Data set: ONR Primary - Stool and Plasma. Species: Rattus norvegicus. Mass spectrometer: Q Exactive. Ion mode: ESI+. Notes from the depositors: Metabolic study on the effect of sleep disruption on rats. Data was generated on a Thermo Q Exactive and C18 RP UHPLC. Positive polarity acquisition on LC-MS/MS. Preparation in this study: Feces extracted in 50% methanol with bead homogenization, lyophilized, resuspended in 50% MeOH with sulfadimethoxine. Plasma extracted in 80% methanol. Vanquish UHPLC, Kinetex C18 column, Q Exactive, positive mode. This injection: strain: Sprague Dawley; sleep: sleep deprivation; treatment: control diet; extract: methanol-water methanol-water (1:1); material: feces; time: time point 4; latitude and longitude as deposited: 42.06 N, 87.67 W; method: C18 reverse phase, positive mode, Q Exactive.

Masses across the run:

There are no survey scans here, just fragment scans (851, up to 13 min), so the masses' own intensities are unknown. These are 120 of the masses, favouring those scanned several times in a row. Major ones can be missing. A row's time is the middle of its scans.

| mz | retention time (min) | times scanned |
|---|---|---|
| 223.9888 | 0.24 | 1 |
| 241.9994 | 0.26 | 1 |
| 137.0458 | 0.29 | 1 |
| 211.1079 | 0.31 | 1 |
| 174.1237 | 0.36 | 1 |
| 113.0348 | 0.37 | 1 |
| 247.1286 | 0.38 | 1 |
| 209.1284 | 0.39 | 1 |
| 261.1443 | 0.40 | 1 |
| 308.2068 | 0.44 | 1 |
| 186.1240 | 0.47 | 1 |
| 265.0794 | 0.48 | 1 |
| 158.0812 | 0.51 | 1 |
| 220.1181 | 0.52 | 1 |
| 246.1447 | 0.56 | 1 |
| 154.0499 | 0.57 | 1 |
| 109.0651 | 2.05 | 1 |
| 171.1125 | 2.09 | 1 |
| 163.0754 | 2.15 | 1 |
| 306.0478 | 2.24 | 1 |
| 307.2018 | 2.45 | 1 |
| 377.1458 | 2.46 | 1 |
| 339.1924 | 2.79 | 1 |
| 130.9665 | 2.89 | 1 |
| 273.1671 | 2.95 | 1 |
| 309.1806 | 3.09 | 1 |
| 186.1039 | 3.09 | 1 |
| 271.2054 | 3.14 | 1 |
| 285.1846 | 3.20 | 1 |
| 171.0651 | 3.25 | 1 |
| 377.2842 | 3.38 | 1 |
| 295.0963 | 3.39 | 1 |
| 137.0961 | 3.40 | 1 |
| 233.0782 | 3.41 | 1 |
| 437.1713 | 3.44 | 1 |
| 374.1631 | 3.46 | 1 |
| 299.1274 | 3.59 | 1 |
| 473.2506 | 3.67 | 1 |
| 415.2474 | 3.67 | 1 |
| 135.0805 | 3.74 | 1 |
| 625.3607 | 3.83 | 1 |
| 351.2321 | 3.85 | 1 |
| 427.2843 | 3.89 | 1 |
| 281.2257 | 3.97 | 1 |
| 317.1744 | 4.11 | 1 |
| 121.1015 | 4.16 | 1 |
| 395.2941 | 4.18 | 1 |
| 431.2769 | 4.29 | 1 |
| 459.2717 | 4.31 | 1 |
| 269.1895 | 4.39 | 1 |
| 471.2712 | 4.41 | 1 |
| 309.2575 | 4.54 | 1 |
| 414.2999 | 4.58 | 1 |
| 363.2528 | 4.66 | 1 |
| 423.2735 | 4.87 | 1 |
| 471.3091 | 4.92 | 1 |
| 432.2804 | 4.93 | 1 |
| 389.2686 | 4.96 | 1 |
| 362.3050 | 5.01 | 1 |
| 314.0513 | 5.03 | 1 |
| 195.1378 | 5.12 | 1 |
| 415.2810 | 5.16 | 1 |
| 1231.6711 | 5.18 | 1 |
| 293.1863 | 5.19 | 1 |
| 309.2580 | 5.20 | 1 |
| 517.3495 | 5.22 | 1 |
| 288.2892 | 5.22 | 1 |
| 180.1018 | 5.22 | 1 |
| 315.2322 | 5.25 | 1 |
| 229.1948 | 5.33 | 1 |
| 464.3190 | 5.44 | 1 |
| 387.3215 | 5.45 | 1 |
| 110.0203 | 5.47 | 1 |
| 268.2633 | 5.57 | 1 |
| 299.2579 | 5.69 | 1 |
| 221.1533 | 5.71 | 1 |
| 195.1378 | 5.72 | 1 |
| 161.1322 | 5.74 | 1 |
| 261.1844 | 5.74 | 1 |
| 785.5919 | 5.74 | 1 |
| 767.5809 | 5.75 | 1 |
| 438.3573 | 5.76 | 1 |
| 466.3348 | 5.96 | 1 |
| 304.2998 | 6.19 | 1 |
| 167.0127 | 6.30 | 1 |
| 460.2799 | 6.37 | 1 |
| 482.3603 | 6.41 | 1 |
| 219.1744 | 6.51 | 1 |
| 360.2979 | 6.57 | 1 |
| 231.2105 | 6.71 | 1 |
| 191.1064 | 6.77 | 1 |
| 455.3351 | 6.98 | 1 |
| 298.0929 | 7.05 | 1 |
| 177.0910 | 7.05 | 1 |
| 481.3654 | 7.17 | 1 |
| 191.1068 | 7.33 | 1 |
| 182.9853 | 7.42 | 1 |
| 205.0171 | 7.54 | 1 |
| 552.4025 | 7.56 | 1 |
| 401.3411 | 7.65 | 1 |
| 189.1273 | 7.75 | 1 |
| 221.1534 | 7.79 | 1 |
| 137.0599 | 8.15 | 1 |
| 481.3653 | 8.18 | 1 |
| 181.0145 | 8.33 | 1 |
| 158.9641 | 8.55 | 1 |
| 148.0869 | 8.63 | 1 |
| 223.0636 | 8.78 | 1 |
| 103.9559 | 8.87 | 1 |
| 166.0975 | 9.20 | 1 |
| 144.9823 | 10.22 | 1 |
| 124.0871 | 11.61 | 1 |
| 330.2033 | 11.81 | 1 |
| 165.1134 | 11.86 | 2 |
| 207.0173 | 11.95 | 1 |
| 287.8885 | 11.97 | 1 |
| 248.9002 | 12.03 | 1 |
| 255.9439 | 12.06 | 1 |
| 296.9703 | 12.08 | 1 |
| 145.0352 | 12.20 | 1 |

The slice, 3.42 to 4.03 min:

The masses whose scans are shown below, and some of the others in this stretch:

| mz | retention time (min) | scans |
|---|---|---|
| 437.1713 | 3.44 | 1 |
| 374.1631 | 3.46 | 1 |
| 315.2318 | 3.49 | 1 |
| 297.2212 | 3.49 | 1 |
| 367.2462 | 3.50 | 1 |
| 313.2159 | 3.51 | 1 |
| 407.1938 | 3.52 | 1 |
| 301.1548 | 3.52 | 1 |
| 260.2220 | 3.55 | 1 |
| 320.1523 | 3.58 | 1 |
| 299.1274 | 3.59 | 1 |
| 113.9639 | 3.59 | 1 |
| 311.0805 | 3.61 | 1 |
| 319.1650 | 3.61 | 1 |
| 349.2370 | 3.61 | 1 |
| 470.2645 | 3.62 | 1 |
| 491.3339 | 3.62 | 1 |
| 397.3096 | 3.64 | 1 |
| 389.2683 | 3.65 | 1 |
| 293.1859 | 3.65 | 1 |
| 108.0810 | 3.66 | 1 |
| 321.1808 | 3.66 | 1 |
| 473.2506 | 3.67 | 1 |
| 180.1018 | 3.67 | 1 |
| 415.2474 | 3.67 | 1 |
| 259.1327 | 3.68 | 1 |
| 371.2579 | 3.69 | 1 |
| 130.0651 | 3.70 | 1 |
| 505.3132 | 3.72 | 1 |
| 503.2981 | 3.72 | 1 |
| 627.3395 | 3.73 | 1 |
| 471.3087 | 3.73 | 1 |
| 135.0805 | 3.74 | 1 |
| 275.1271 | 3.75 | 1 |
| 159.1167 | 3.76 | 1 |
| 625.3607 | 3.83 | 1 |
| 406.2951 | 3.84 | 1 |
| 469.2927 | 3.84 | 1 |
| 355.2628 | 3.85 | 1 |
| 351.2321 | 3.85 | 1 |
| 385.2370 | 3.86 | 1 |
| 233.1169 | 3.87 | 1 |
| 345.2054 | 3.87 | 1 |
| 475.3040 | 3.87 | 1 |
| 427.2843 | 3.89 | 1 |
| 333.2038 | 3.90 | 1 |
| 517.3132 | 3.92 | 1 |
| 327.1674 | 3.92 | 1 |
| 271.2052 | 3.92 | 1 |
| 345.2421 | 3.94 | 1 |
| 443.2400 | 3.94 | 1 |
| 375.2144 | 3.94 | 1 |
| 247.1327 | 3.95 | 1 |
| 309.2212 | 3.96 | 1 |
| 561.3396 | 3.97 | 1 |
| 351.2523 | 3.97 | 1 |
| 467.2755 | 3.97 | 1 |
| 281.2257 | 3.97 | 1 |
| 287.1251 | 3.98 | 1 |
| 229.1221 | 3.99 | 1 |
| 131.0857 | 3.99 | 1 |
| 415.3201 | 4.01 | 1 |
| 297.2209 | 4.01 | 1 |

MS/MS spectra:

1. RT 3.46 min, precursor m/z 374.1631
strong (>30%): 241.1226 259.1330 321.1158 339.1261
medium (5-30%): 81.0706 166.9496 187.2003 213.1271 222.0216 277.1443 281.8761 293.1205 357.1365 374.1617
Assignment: Ion C17H28NO6S+, likely [M+NH4]+ of C17H24O6S; structure open. (p = 0.96)

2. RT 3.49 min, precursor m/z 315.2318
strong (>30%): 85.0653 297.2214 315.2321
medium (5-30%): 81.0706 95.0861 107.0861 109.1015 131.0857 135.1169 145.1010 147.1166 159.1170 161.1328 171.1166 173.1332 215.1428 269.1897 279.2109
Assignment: Ion formula C21H31O2+; adduct and structure open. (p = 1.00) Likely class: Steroids and steroid derivatives.

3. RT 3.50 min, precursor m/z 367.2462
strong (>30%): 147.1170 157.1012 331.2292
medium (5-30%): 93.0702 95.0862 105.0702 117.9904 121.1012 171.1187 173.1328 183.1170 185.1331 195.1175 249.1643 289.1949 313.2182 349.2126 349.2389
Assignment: Ion formula probably C21H35O5+. A better scan would help confirm this. (p = 0.69).
Ranked candidates for C21H34O5 [M+H]+:
- Cortolone, CC12CCC(O)CC1CCC1C2C(=O)CC2(C)C1CCC2(O)C(O)CO: 0.23
- none of these: 0.77

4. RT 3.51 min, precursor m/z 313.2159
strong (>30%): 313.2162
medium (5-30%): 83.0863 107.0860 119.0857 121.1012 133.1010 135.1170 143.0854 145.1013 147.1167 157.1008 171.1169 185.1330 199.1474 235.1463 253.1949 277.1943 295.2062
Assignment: Ion formula C21H29O2+; adduct and structure open. (p = 1.00)

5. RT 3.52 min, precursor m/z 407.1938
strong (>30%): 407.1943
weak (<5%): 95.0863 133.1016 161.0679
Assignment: Peaks explained: 161.0679 C7H10N2NaO+, 133.1016 C10H13+, 95.0863 C7H11+. Ion formula probably C22H28N2NaO4+. (p = 0.53).
Ranked candidates for C22H28N2O4 [M+Na]+:
- COc1ccc(CCNC(=O)C(=O)NCc2ccc(C(C)C)cc2)cc1OC: 0.10
- none of these: 0.90

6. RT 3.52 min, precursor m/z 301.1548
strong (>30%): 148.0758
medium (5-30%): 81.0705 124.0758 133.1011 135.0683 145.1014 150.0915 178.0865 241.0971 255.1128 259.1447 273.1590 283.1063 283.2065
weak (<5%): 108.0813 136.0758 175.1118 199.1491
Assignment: Peaks explained: 255.1128 C15H15N2O2+, 148.0758 C9H10NO+, 124.0758 C7H10NO+. Ion formula C17H21N2O3+; adduct and structure open. (p = 1.00)

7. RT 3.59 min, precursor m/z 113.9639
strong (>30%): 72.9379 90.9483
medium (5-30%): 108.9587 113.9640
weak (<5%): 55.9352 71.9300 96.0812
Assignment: Reads as iron adduct ion (FeC2H4NO+). (p = 0.97)

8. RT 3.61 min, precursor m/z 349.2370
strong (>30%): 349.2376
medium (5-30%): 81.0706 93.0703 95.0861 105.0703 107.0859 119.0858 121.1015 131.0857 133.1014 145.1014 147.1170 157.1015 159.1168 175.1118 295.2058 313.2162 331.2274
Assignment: Precursor loses H2O to 331.2274, 2 H2O to 313.2162, 3 H2O to 295.2058. Tentatively Alfadolone, CC12CC(=O)C3C(CCC4CC(O)CCC43C)C1CCC2C(=O)CO or a related isomer (C21H32O4, [M+H]+). (p = 0.68).
Ranked candidates for C21H32O4 [M+H]+:
- Alfadolone, CC12CC(=O)C3C(CCC4CC(O)CCC43C)C1CCC2C(=O)CO: 0.29
- CC(=O)C1(O)CCC2C3CCC4CC(O)CCC4(C)C3C(=O)CC21C: 0.20
- CC(=O)C1CCC2C3CCC4CC(O)C(O)CC4(C)C3C(=O)CC12C: 0.07
- none of these: 0.44

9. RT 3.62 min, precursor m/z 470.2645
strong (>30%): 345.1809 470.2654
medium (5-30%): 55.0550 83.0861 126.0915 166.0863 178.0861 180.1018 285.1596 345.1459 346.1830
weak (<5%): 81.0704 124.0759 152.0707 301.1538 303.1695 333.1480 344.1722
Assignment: Ion formula probably C26H36N3O5+. Possibly formed in the source. (p = 0.86)

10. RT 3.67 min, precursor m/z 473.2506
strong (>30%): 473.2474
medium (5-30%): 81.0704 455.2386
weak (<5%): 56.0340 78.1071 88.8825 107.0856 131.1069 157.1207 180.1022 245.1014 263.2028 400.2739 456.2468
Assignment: Low-mass fragments fit 131.1069 C7H15O2+, 107.0856 C8H11+, 81.0704 C6H9+. Ranked ion formulas (unconfirmed): C22H37N2O9+, score 0.12. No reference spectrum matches.

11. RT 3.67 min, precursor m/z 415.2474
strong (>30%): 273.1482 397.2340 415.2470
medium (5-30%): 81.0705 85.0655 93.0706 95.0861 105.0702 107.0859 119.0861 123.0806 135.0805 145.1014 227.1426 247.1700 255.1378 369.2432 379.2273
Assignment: Precursor loses 2 H2O to 379.2273, CH2O2 to 369.2432. Ion formula C25H35O5+; adduct and structure open. (p = 0.98)

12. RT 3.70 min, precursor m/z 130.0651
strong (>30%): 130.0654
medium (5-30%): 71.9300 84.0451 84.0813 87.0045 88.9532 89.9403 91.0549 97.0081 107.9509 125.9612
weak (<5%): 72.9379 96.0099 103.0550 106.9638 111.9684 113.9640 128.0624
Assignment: Precursor loses HCN to 103.0550. Peaks explained: 103.0550 C8H7+, 91.0549 C7H7+. Ion formula probably C9H8N+.

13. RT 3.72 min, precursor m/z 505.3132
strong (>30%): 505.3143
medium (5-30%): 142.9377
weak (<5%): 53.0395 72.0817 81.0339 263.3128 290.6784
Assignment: Ion formula probably C27H46NaO7+. A better scan would help confirm this.

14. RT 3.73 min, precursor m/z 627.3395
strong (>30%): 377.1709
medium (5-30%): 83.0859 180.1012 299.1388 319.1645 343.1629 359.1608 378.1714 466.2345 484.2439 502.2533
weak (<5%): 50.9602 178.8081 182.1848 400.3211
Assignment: Ion formula probably C33H47N4O8+. (p = 0.63)

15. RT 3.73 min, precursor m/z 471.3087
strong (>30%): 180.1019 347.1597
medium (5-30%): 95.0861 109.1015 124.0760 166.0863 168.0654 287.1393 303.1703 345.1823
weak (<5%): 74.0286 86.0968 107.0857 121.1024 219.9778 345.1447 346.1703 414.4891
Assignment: Low-mass fragments fit 124.0760 C7H10NO+, 109.1015 C8H13+, 95.0861 C7H11+. No confident formula. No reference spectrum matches.

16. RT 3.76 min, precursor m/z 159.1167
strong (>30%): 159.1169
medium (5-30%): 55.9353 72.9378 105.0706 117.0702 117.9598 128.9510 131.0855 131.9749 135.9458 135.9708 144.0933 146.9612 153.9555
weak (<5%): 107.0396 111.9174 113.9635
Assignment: Precursor loses C2H4 to 131.0855, C3H6 to 117.0702. Ion formula C12H15+; adduct and structure open. A better scan would help confirm this.

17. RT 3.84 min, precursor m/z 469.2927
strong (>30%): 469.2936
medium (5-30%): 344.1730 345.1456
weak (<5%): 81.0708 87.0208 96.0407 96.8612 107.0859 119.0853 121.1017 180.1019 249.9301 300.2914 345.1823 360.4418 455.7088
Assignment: Ion formula C27H42NaO5+; adduct and structure open. Another ion of the same compound would help confirm this.

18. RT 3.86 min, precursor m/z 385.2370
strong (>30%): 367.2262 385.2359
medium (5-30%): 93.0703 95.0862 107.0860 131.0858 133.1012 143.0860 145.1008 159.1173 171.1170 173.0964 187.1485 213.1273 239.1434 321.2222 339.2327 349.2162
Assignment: Precursor loses 2 H2O to 349.2162, CH2O2 to 339.2327, CH2O2 + H2O to 321.2222. Low-mass fragments fit 171.1170 C13H15+, 159.1173 C12H15+, 143.0860 C11H11+, 131.0858 C10H11+, 95.0862 C7H11+. No confident formula. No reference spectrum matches.

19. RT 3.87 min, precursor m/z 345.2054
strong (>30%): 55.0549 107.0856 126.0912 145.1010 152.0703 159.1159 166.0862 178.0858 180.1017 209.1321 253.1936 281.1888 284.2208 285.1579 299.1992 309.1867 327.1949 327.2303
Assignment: Precursor loses H2O to 327.1949. Ion formula C21H29O4+; adduct and structure open. A better scan would help confirm this.

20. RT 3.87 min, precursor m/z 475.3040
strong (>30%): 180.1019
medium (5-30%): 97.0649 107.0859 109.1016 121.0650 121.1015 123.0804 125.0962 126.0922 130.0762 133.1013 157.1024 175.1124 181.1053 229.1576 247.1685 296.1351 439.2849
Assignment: Ion formula probably C28H43O6+. A better scan would help confirm this.

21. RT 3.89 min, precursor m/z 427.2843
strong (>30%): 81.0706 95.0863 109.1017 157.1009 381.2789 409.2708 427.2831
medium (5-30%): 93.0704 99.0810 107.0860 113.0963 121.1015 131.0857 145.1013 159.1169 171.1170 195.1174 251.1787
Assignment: Precursor loses CH2O2 to 381.2789. Ion formula C27H39O4+; adduct and structure open. (p = 1.00)

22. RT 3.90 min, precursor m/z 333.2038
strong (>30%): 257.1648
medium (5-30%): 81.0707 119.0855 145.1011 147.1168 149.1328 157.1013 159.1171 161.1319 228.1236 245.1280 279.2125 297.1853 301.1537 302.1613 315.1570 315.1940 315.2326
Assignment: Precursor loses H2O to 315.1940. Ion formula probably C18H30NaO4+. The call may need more than this one scan.

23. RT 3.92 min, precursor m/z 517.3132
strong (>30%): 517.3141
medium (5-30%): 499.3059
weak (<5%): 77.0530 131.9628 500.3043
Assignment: Ion C28H46NaO7+, likely [M+Na]+ of C28H46O7; structure open.

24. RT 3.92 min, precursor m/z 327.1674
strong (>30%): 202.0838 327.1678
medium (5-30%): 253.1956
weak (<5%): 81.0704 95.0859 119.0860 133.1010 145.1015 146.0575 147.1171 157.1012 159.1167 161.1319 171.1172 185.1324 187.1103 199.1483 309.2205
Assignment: Ion formula probably C17H24N2NaO3+. A better scan would help confirm this. (p = 0.79)

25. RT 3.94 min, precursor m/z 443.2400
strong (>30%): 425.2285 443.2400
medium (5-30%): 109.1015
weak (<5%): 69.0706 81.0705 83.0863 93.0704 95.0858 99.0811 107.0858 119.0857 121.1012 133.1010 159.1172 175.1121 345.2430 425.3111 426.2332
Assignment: Ion formula C24H36NaO6+; adduct and structure open. A better scan would help confirm this.

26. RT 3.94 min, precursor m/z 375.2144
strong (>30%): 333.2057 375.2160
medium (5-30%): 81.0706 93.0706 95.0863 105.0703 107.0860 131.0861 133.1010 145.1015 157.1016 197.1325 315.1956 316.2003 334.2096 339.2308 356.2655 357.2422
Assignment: Precursor loses C2H2O to 333.2057. Ion C20H32NaO5+, likely [M+Na]+ of C20H32O5; structure open. A better scan would help confirm this. (p = 0.85).
Ranked candidates for C20H32O5 [M+Na]+:
- Prostaglandin E2, CCCCCC(O)C=CC1C(O)CC(=O)C1CC=CCCCC(=O)O: 0.11
- PGI2, CCCCCC(O)C=CC1C(O)CC2OC(=CCCCC(=O)O)CC21: 0.09
- CC1=CC(=O)CC(C)(O)C2C(O)CC(C)(O)C2C(=O)C(C(C)C)CC1: 0.04
- none of these: 0.76

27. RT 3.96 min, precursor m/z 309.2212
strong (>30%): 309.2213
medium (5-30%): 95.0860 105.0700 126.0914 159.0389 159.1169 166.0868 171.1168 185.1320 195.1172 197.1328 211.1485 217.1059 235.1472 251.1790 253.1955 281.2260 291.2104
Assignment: Precursor loses H2O to 291.2104, CO to 281.2260. Ion formula probably C22H29O+. (p = 0.84)

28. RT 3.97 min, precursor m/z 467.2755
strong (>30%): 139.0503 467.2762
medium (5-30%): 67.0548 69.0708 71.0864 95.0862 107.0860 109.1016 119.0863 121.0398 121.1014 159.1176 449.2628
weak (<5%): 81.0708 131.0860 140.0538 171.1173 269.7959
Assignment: Ion formula probably C24H39N2O7+. A better scan would help confirm this. (p = 0.72)

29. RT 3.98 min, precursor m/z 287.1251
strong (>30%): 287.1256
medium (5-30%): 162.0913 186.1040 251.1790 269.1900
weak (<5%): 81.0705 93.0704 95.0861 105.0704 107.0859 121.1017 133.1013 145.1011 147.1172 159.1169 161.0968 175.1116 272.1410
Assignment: Ion C15H20NaO4+, likely [M+Na]+ of C15H20O4; structure open. (p = 0.76)

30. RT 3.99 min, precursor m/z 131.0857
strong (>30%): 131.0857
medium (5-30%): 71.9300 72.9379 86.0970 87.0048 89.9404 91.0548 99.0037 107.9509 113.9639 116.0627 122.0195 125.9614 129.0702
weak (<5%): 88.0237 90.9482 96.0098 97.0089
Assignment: Low-mass fragments fit 129.0702 C10H9+, 91.0548 C7H7+. No confident formula. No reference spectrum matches.

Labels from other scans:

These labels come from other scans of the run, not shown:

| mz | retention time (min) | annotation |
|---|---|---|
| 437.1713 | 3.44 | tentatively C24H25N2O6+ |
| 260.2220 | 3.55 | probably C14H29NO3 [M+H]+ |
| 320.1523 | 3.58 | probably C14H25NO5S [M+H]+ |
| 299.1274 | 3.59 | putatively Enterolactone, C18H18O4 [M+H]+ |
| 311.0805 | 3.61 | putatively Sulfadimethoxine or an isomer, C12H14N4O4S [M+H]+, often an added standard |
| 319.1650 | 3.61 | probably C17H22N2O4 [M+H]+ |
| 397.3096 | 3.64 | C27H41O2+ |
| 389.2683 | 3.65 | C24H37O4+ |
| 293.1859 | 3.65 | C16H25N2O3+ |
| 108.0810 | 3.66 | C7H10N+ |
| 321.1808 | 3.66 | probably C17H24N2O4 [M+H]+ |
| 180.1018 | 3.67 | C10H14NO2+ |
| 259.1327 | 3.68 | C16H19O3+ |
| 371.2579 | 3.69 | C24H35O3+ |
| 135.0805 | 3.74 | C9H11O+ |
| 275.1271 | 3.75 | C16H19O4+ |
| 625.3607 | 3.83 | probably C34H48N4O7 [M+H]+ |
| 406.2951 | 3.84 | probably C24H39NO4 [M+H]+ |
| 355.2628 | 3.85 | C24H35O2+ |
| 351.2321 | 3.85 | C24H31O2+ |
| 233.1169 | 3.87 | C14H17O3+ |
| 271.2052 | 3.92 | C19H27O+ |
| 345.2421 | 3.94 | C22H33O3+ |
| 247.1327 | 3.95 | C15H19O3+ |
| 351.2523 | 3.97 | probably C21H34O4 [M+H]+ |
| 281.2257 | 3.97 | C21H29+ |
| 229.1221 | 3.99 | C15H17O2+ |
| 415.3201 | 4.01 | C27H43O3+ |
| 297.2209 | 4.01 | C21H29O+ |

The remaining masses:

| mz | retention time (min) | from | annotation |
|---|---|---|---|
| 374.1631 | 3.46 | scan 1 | probably C17H24O6S [M+NH4]+ |
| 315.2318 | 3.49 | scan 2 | C21H31O2+ |
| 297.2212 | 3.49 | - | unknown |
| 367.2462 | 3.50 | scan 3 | tentatively C21H35O5+ |
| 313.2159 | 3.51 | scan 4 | C21H29O2+ |
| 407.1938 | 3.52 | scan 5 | tentatively C22H28N2NaO4+ |
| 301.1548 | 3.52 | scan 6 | C17H21N2O3+ |
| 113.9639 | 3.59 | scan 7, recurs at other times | probably an iron adduct ion (perhaps background, or a peak's tail) |
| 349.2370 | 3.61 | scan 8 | tentatively Alfadolone or an isomer, C21H32O4 [M+H]+ |
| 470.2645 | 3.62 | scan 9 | tentatively C26H36N3O5+ |
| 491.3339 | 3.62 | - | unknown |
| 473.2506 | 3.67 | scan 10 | unknown |
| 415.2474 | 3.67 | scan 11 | C25H35O5+ |
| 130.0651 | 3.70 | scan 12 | tentatively C9H8N+ |
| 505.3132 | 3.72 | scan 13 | tentatively C27H46NaO7+ |
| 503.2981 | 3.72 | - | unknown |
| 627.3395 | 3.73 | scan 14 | tentatively C33H47N4O8+ |
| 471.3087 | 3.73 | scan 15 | unknown |
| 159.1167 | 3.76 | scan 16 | probably C12H15+ |
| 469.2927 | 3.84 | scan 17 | probably C27H42NaO5+ |
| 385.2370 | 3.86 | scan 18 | unknown |
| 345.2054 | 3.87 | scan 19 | probably C21H29O4+ |
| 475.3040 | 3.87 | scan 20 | tentatively C28H43O6+ |
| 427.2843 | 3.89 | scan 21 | C27H39O4+ |
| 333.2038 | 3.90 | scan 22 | tentatively C18H30NaO4+ |
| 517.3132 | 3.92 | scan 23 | probably C28H46O7 [M+Na]+ |
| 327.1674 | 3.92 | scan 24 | tentatively C17H24N2NaO3+ |
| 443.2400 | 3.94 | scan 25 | probably C24H36NaO6+ |
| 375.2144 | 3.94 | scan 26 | probably C20H32O5 [M+Na]+ |
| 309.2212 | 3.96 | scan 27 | tentatively C22H29O+ |
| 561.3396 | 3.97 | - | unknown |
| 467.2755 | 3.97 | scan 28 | tentatively C24H39N2O7+ |
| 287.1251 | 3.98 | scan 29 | probably C15H20O4 [M+Na]+ |
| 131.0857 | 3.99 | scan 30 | unknown |